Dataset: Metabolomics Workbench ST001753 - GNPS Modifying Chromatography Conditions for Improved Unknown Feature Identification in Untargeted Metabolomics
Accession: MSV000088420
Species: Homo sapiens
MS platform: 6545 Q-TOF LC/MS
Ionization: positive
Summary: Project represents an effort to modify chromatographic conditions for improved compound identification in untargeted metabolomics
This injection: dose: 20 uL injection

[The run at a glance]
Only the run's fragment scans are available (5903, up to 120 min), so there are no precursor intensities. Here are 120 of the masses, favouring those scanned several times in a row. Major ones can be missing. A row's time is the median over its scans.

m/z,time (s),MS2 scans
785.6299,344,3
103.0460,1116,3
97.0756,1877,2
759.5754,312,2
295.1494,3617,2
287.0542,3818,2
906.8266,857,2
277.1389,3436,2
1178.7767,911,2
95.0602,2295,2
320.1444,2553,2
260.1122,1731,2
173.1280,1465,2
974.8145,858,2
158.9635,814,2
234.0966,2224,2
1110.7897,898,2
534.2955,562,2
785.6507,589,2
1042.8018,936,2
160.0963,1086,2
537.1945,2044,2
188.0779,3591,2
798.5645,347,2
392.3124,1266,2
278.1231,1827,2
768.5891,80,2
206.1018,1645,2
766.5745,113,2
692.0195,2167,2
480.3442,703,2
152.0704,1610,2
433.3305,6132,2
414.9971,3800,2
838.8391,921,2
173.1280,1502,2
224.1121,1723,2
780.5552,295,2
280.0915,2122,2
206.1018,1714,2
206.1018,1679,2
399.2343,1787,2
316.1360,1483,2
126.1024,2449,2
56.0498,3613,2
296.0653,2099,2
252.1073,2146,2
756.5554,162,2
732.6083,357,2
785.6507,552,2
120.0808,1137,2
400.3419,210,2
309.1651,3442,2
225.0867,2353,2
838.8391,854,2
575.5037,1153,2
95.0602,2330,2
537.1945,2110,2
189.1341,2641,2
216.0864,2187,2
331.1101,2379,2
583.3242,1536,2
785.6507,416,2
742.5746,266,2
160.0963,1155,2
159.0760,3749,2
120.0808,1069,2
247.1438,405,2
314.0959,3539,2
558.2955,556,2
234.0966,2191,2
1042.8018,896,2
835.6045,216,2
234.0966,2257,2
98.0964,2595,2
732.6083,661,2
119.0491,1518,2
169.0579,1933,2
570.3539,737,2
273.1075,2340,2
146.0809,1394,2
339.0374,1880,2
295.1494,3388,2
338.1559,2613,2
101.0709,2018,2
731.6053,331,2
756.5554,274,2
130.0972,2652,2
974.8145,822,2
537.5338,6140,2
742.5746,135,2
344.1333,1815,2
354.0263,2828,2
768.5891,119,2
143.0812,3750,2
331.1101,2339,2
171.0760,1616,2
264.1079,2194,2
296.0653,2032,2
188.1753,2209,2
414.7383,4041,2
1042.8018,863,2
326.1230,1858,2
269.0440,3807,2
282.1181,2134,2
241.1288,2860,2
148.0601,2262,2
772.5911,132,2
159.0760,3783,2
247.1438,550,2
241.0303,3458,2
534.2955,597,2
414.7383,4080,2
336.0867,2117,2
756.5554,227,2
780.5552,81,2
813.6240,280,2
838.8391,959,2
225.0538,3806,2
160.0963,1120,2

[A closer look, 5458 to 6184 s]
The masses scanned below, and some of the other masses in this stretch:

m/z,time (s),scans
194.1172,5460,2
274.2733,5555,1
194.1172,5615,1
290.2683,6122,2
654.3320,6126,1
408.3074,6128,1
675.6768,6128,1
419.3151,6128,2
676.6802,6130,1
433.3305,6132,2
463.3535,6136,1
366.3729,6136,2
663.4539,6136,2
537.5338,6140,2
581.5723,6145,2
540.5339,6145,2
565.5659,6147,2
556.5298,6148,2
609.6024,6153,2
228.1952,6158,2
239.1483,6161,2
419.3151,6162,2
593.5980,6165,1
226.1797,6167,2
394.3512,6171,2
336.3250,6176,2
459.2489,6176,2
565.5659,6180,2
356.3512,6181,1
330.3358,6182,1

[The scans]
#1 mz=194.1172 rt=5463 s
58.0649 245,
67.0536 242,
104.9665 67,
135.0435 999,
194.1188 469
Likely formula C11H15NO2 ([M+H]+, ion C11H16NO2+).
Assigned peaks: 58.0649 C3H8N+ loss of C8H8O2 | 67.0536 C5H7+ loss of C6H9NO2 | 135.0435 C8H7O2+ loss of C3H9N | 194.1188 C11H16NO2+ precursor

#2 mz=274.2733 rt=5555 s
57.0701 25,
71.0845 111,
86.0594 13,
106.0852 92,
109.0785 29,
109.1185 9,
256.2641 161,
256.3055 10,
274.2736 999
Composition C16H36NO2+; not identified further. Class: Fatty Acyls.
Assigned peaks: 57.0701 C4H9+ | 71.0845 C5H11+ | 256.2641 C16H34NO+ loss of H2O | 274.2736 C16H36NO2+ precursor

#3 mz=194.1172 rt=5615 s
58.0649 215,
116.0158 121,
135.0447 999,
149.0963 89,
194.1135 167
Likely formula C11H15NO2 ([M+H]+, ion C11H16NO2+).
Chance of each structure for C11H15NO2 [M+H]+: 1,3-Benzodioxolylbutanamine, CCC(N)Cc1ccc2c(c1)OCO2 (7%) | CNC(C)Cc1cccc(C(=O)O)c1 (in silico) (6%) | not listed (87%)
Assigned peaks: 58.0649 C3H8N+ loss of C8H8O2 | 135.0447 C8H7O2+ loss of C3H9N | 149.0963 C10H13O+ loss of CH3NO

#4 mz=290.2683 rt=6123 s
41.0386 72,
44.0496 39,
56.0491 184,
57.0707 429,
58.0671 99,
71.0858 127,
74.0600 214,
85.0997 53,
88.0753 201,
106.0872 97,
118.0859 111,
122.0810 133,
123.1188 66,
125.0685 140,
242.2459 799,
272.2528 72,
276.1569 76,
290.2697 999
Composition C16H36NO3+; not identified further. Class: Organonitrogen compounds.
Assigned peaks: 41.0386 C3H5+ | 44.0496 C2H6N+ | 56.0491 C3H6N+ | 57.0707 C4H9+ | 71.0858 C5H11+ | 74.0600 C3H8NO+ | 88.0753 C4H10NO+ | 106.0872 C4H12NO2+ loss of C12H24O | 118.0859 C5H12NO2+ loss of C11H24O | 122.0810 C4H12NO3+ loss of C12H24 | 290.2697 C16H36NO3+ precursor

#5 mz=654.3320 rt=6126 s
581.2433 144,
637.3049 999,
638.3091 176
Tentative composition C33H54NO8P2+. The call may need more than this one scan.
Chance of each structure for C33H50O8P2 [M+NH4]+: CC(C)(C)c1ccc(OP2(=O)OCC3(CO2)COP(=O)(Oc2ccc(C(C)(C)C)cc2C(C)(C)C)OC3)c(C(C)(C)C)c1 (30%) | not listed (70%)
Assigned peaks: 581.2433 C29H43O8P2+ loss of C4H11N | 637.3049 C33H51O8P2+ loss of NH3

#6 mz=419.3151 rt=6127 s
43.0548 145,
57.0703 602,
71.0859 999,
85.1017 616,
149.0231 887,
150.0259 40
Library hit: Bis(3,5,5-trimethylhexyl) phthalate; C26H42O4; [M+H]+; CC(CCOC(=O)c1ccccc1C(=O)OCCC(C)CC(C)(C)C)CC(C)(C)C. Regioisomers cannot be ruled out by MS2.
Assigned peaks: 43.0548 C3H7+ | 57.0703 C4H9+ | 71.0859 C5H11+ | 85.1017 C6H13+ | 149.0231 C8H5O3+

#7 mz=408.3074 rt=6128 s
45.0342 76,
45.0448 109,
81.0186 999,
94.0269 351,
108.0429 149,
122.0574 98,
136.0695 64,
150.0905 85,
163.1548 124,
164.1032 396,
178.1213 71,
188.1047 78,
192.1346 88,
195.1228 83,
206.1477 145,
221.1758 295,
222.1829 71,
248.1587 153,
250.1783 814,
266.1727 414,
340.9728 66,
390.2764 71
By mass alone: 163.1548 C6H19N4O+, 45.0342 C2H5O+. No formula scored well. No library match.

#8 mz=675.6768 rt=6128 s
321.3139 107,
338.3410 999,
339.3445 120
Composition C44H87N2O2+; not identified further. Class: Fatty Acyls.
Assigned peaks: 321.3139 C22H41O+ | 338.3410 C22H44NO+

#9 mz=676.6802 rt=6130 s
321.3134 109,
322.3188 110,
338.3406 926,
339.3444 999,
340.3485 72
Composition C44H87N2O2+; not identified further. The selected precursor is its M+1 isotope peak.

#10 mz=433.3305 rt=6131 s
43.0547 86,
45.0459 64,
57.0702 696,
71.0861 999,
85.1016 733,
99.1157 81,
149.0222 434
Likely formula C27H44O4 ([M+H]+, ion C27H45O4+). Class: Benzene and substituted derivatives.
Chance of each structure for C27H44O4 [M+H]+: CC(C)CCCCCCCOC(=O)c1ccccc1C(=O)OCCCCCCC(C)C (14%) | 2-O-decyl 1-O-nonyl benzene-1,2-dicarboxylate, CCCCCCCCCCOC(=O)c1ccccc1C(=O)OCCCCCCCCC (9%) | not listed (77%)
Assigned peaks: 43.0547 C3H7+ | 57.0702 C4H9+ | 71.0861 C5H11+ | 85.1016 C6H13+ | 99.1157 C7H15+ | 149.0222 C8H5O3+

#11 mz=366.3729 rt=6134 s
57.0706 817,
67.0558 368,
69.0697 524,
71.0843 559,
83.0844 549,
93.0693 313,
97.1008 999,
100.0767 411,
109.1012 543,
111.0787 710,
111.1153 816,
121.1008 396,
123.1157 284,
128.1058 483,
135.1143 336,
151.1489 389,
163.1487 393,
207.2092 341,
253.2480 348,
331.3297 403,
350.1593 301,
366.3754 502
A weak lead: FA 24:1 amide, C24H47NO, [M+H]+.
Assigned peaks: 57.0706 C4H9+ | 69.0697 C5H9+ | 83.0844 C6H11+ | 93.0693 C7H9+ | 97.1008 C7H13+ | 100.0767 C5H10NO+ | 109.1012 C8H13+ | 121.1008 C9H13+ | 123.1157 C9H15+ | 128.1058 C7H14NO+ | 151.1489 C11H19+ | 163.1487 C12H19+ | 207.2092 C15H27+ loss of C9H21NO | 366.3754 C24H48NO+ precursor

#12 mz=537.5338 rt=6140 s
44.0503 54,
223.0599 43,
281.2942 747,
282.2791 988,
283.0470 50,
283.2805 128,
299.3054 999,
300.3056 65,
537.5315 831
Tentatively N-[2-(hexadecanoylamino)ethyl]hexadecanamide, CCCCCCCCCCCCCCCC(=O)NCCNC(=O)CCCCCCCCCCCCCCC or a related isomer (C34H68N2O2, [M+H]+).
Assigned peaks: 44.0503 C2H6N+ | 281.2942 C18H37N2+ | 282.2791 C18H36NO+ | 299.3054 C18H39N2O+ | 537.5315 C34H69N2O2+ precursor

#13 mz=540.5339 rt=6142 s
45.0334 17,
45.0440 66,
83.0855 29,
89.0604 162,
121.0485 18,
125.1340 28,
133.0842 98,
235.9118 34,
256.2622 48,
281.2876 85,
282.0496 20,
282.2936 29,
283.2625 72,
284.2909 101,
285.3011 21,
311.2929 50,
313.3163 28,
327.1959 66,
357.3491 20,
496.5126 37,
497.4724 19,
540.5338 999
Tentative composition C34H70NO3+.

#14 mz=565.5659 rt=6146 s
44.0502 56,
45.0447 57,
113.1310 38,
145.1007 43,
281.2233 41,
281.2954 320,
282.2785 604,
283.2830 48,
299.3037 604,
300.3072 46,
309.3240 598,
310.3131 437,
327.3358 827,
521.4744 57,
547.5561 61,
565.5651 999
Tentatively N-[2-(hexadecanoylamino)ethyl]octadecanamide, CCCCCCCCCCCCCCCCCC(=O)NCCNC(=O)CCCCCCCCCCCCCCC or a related isomer (C36H72N2O2, [M+H]+).
Assigned peaks: 44.0502 C2H6N+ | 145.1007 C11H13+ | 281.2954 C18H37N2+ | 282.2785 C18H36NO+ | 299.3037 C18H39N2O+ | 309.3240 C20H41N2+ | 327.3358 C20H43N2O+ | 547.5561 C36H71N2O+ loss of H2O | 565.5651 C36H73N2O2+ precursor

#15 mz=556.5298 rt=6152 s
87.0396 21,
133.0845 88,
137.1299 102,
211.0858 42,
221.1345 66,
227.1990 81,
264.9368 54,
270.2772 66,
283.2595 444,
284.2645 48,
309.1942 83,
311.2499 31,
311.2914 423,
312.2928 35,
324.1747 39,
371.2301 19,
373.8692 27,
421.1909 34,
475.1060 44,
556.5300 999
Tentative composition C34H70NO4+. This scan alone may not settle the call.

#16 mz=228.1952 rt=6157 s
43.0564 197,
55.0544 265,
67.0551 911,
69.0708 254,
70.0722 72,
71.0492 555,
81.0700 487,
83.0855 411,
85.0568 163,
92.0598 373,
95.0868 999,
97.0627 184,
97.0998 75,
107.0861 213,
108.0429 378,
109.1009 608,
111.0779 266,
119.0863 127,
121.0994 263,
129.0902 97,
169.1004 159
Composition C13H26NO2+; not identified further.
Assigned peaks: 55.0544 C4H7+ loss of C9H19NO2 | 67.0551 C5H7+ loss of C8H19NO2 | 69.0708 C5H9+ loss of C8H17NO2 | 71.0492 C4H7O+ loss of C9H19NO | 81.0700 C6H9+ loss of C7H17NO2 | 83.0855 C6H11+ loss of C7H15NO2 | 107.0861 C8H11+ | 109.1009 C8H13+ loss of C5H13NO2 | 119.0863 C9H11+ | 129.0902 C7H13O2+ loss of C6H13N

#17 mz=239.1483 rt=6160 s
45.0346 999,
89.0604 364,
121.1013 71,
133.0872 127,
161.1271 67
[M+H]+ of C10H22O6; probably pentaethylene glycol, OCCOCCOCCOCCOCCO or a near isomer. Class: Organooxygen compounds.
Chance of each structure for C10H22O6 [M+H]+: pentaethylene glycol, OCCOCCOCCOCCOCCO (33%) | not listed (67%)
Assigned peaks: 45.0346 C2H5O+ loss of C8H18O5 | 89.0604 C4H9O2+ loss of C6H14O4 | 121.1013 C9H13+

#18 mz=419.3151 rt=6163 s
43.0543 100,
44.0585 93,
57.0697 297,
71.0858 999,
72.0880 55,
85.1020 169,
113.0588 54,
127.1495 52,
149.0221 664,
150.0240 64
Tentatively Diisononyl phthalate, CC(C)CCCCCCOC(=O)c1ccccc1C(=O)OCCCCCCC(C)C or a related isomer (C26H42O4, [M+H]+). Class: Benzene and substituted derivatives. This scan alone may not settle the call.
Assigned peaks: 43.0543 C3H7+ | 57.0697 C4H9+ | 71.0858 C5H11+ | 85.1020 C6H13+ | 113.0588 C6H9O2+

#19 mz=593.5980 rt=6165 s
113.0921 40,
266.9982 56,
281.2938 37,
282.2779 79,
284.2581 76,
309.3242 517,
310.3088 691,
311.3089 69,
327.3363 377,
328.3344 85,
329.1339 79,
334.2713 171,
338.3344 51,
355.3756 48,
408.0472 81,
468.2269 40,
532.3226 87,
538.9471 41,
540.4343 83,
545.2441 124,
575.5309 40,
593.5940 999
Tentatively CCCCCCCCCCCCCCCCCC(=O)NCCNC(=O)CCCCCCCCCCCCCCCCC or a related isomer (C38H76N2O2, [M+H]+). This scan alone may not settle the call.
Assigned peaks: 281.2938 C18H37N2+ | 282.2779 C18H36NO+ | 284.2581 C17H34NO2+ | 309.3242 C20H41N2+ | 310.3088 C20H40NO+ | 327.3363 C20H43N2O+ | 593.5940 C38H77N2O2+ precursor

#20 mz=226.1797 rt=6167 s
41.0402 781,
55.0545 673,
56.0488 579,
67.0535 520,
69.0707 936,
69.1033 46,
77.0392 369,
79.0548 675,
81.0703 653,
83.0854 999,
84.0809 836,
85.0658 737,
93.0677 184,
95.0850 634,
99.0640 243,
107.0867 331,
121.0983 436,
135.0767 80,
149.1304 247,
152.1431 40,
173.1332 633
Likely formula C13H23NO2 ([M+H]+, ion C13H24NO2+).
Assigned peaks: 55.0545 C4H7+ loss of C9H17NO2 | 56.0488 C3H6N+ loss of C10H18O2 | 67.0535 C5H7+ loss of C8H17NO2 | 69.0707 C5H9+ loss of C8H15NO2 | 77.0392 C6H5+ | 79.0548 C6H7+ loss of C7H17NO2 | 81.0703 C6H9+ loss of C7H15NO2 | 83.0854 C6H11+ loss of C7H13NO2 | 84.0809 C5H10N+ loss of C8H14O2 | 85.0658 C5H9O+ loss of C8H15NO | 95.0850 C7H11+ loss of C6H13NO2 | 107.0867 C8H11+ loss of C5H13NO2 | 152.1431 C10H18N+ loss of C3H6O2 | 173.1332 C13H17+ loss of 2 H2O + NH3

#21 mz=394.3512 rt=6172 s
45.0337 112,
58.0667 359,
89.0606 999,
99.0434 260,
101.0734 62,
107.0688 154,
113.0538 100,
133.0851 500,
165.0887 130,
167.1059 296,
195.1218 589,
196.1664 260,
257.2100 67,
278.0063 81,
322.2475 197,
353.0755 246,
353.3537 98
Tentative composition C21H48NO5+. The call may need more than this one scan.
Assigned peaks: 45.0337 C2H5O+ | 99.0434 C5H7O2+ | 167.1059 C10H15O2+ | 195.1218 C8H19O5+ loss of C13H29N

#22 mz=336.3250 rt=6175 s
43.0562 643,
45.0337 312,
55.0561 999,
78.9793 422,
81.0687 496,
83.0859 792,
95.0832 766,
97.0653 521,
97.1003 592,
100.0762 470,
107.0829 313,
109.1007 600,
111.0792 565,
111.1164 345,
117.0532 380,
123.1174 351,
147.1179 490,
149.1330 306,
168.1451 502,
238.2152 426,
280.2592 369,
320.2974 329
Tentative composition C22H42NO+.
Assigned peaks: 45.0337 C2H5O+ | 81.0687 C6H9+ | 83.0859 C6H11+ | 97.0653 C6H9O+ | 97.1003 C7H13+ | 100.0762 C5H10NO+ | 109.1007 C8H13+ | 111.0792 C7H11O+ | 111.1164 C8H15+ | 123.1174 C9H15+ | 147.1179 C11H15+ | 149.1330 C11H17+ loss of C11H25NO | 238.2152 C15H28NO+ loss of C7H14

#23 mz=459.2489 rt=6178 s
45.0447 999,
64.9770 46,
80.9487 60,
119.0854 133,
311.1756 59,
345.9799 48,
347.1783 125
By mass alone: 119.0854 C9H11+. Formula candidates: C25H35N2O6+, score 0.18. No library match.

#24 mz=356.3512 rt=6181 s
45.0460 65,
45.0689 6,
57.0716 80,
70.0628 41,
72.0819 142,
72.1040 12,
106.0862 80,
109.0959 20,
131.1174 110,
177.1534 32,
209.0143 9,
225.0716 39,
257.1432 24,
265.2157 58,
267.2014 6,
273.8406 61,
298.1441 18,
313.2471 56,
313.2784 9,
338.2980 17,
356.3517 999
Composition C22H46NO2+; not identified further.

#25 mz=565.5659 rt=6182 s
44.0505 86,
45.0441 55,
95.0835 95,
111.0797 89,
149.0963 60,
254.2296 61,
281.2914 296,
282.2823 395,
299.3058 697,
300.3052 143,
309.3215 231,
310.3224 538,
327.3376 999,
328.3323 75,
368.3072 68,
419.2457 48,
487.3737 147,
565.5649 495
Likely formula C36H72N2O2 ([M+H]+, ion C36H73N2O2+).
Chance of each structure for C36H72N2O2 [M+H]+: N-[2-(hexadecanoylamino)ethyl]octadecanamide, CCCCCCCCCCCCCCCCCC(=O)NCCNC(=O)CCCCCCCCCCCCCCC (38%) | N-[4-(hexadecanoylamino)butyl]hexadecanamide, CCCCCCCCCCCCCCCC(=O)NCCCCNC(=O)CCCCCCCCCCCCCCC (6%) | not listed (56%)
Assigned peaks: 44.0505 C2H6N+ | 111.0797 C7H11O+ | 149.0963 C10H13O+ | 299.3058 C18H39N2O+ | 327.3376 C20H43N2O+ | 565.5649 C36H73N2O2+ precursor

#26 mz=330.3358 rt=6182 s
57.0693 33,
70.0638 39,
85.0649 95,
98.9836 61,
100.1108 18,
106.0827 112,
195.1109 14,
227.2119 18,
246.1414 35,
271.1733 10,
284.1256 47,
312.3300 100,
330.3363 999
Tentative composition C20H44NO2+.

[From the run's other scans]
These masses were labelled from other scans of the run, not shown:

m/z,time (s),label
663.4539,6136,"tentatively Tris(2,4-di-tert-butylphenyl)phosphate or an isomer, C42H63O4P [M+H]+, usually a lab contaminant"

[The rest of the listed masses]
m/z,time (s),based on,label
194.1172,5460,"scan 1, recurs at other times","probably C11H15NO2 [M+H]+ (perhaps background, or a peak's tail)"
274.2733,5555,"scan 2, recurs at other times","C16H36NO2+ (perhaps background, or a peak's tail)"
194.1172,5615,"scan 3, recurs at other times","probably C11H15NO2 [M+H]+ (perhaps background, or a peak's tail)"
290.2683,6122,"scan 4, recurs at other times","C16H36NO3+ (perhaps background, or a peak's tail)"
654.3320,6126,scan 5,tentatively C33H54NO8P2+
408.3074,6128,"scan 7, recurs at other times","not assigned (perhaps background, or a peak's tail)"
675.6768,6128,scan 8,C44H87N2O2+
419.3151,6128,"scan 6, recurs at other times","putatively Bis(3,5,5-trimethylhexyl) phthalate or an isomer, C26H42O4 [M+H]+, usually a lab contaminant (perhaps background, or a peak's tail)"
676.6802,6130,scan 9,perhaps an isotope peak of C44H87N2O2+
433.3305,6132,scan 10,probably C27H44O4 [M+H]+
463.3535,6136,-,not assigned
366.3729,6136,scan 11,"tentatively FA 24:1 amide, C24H47NO [M+H]+, usually a lab contaminant"
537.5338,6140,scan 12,"tentatively N-[2-(hexadecanoylamino)ethyl]hexadecanamide or an isomer, C34H68N2O2 [M+H]+, usually a lab contaminant"
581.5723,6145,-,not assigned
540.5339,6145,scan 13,tentatively C34H70NO3+
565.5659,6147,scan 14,"tentatively N-[2-(hexadecanoylamino)ethyl]octadecanamide or an isomer, C36H72N2O2 [M+H]+, usually a lab contaminant"
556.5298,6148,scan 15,tentatively C34H70NO4+
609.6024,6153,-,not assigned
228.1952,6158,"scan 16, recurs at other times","C13H26NO2+ (perhaps background, or a peak's tail)"
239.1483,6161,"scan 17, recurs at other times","likely pentaethylene glycol or an isomer, C10H22O6 [M+H]+, usually a lab contaminant (perhaps background, or a peak's tail)"
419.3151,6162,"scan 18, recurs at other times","tentatively Diisononyl phthalate or an isomer, C26H42O4 [M+H]+, usually a lab contaminant (perhaps background, or a peak's tail)"
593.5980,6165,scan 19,"tentatively CCCCCCCCCCCCCCCCCC(=O)NCCNC(=O)CCCCCCCCCCCCCCCCC or an isomer, C38H76N2O2 [M+H]+, usually a lab contaminant"
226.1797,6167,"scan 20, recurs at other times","probably C13H23NO2 [M+H]+ (perhaps background, or a peak's tail)"
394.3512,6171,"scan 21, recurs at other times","tentatively C21H48NO5+ (perhaps background, or a peak's tail)"
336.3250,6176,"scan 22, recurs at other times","tentatively C22H42NO+ (perhaps background, or a peak's tail)"
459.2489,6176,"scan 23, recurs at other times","not assigned (perhaps background, or a peak's tail)"
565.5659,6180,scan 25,probably C36H72N2O2 [M+H]+
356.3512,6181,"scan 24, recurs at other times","probably C22H46NO2+ (perhaps background, or a peak's tail)"
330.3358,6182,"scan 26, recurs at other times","tentatively C20H44NO2+ (perhaps background, or a peak's tail)"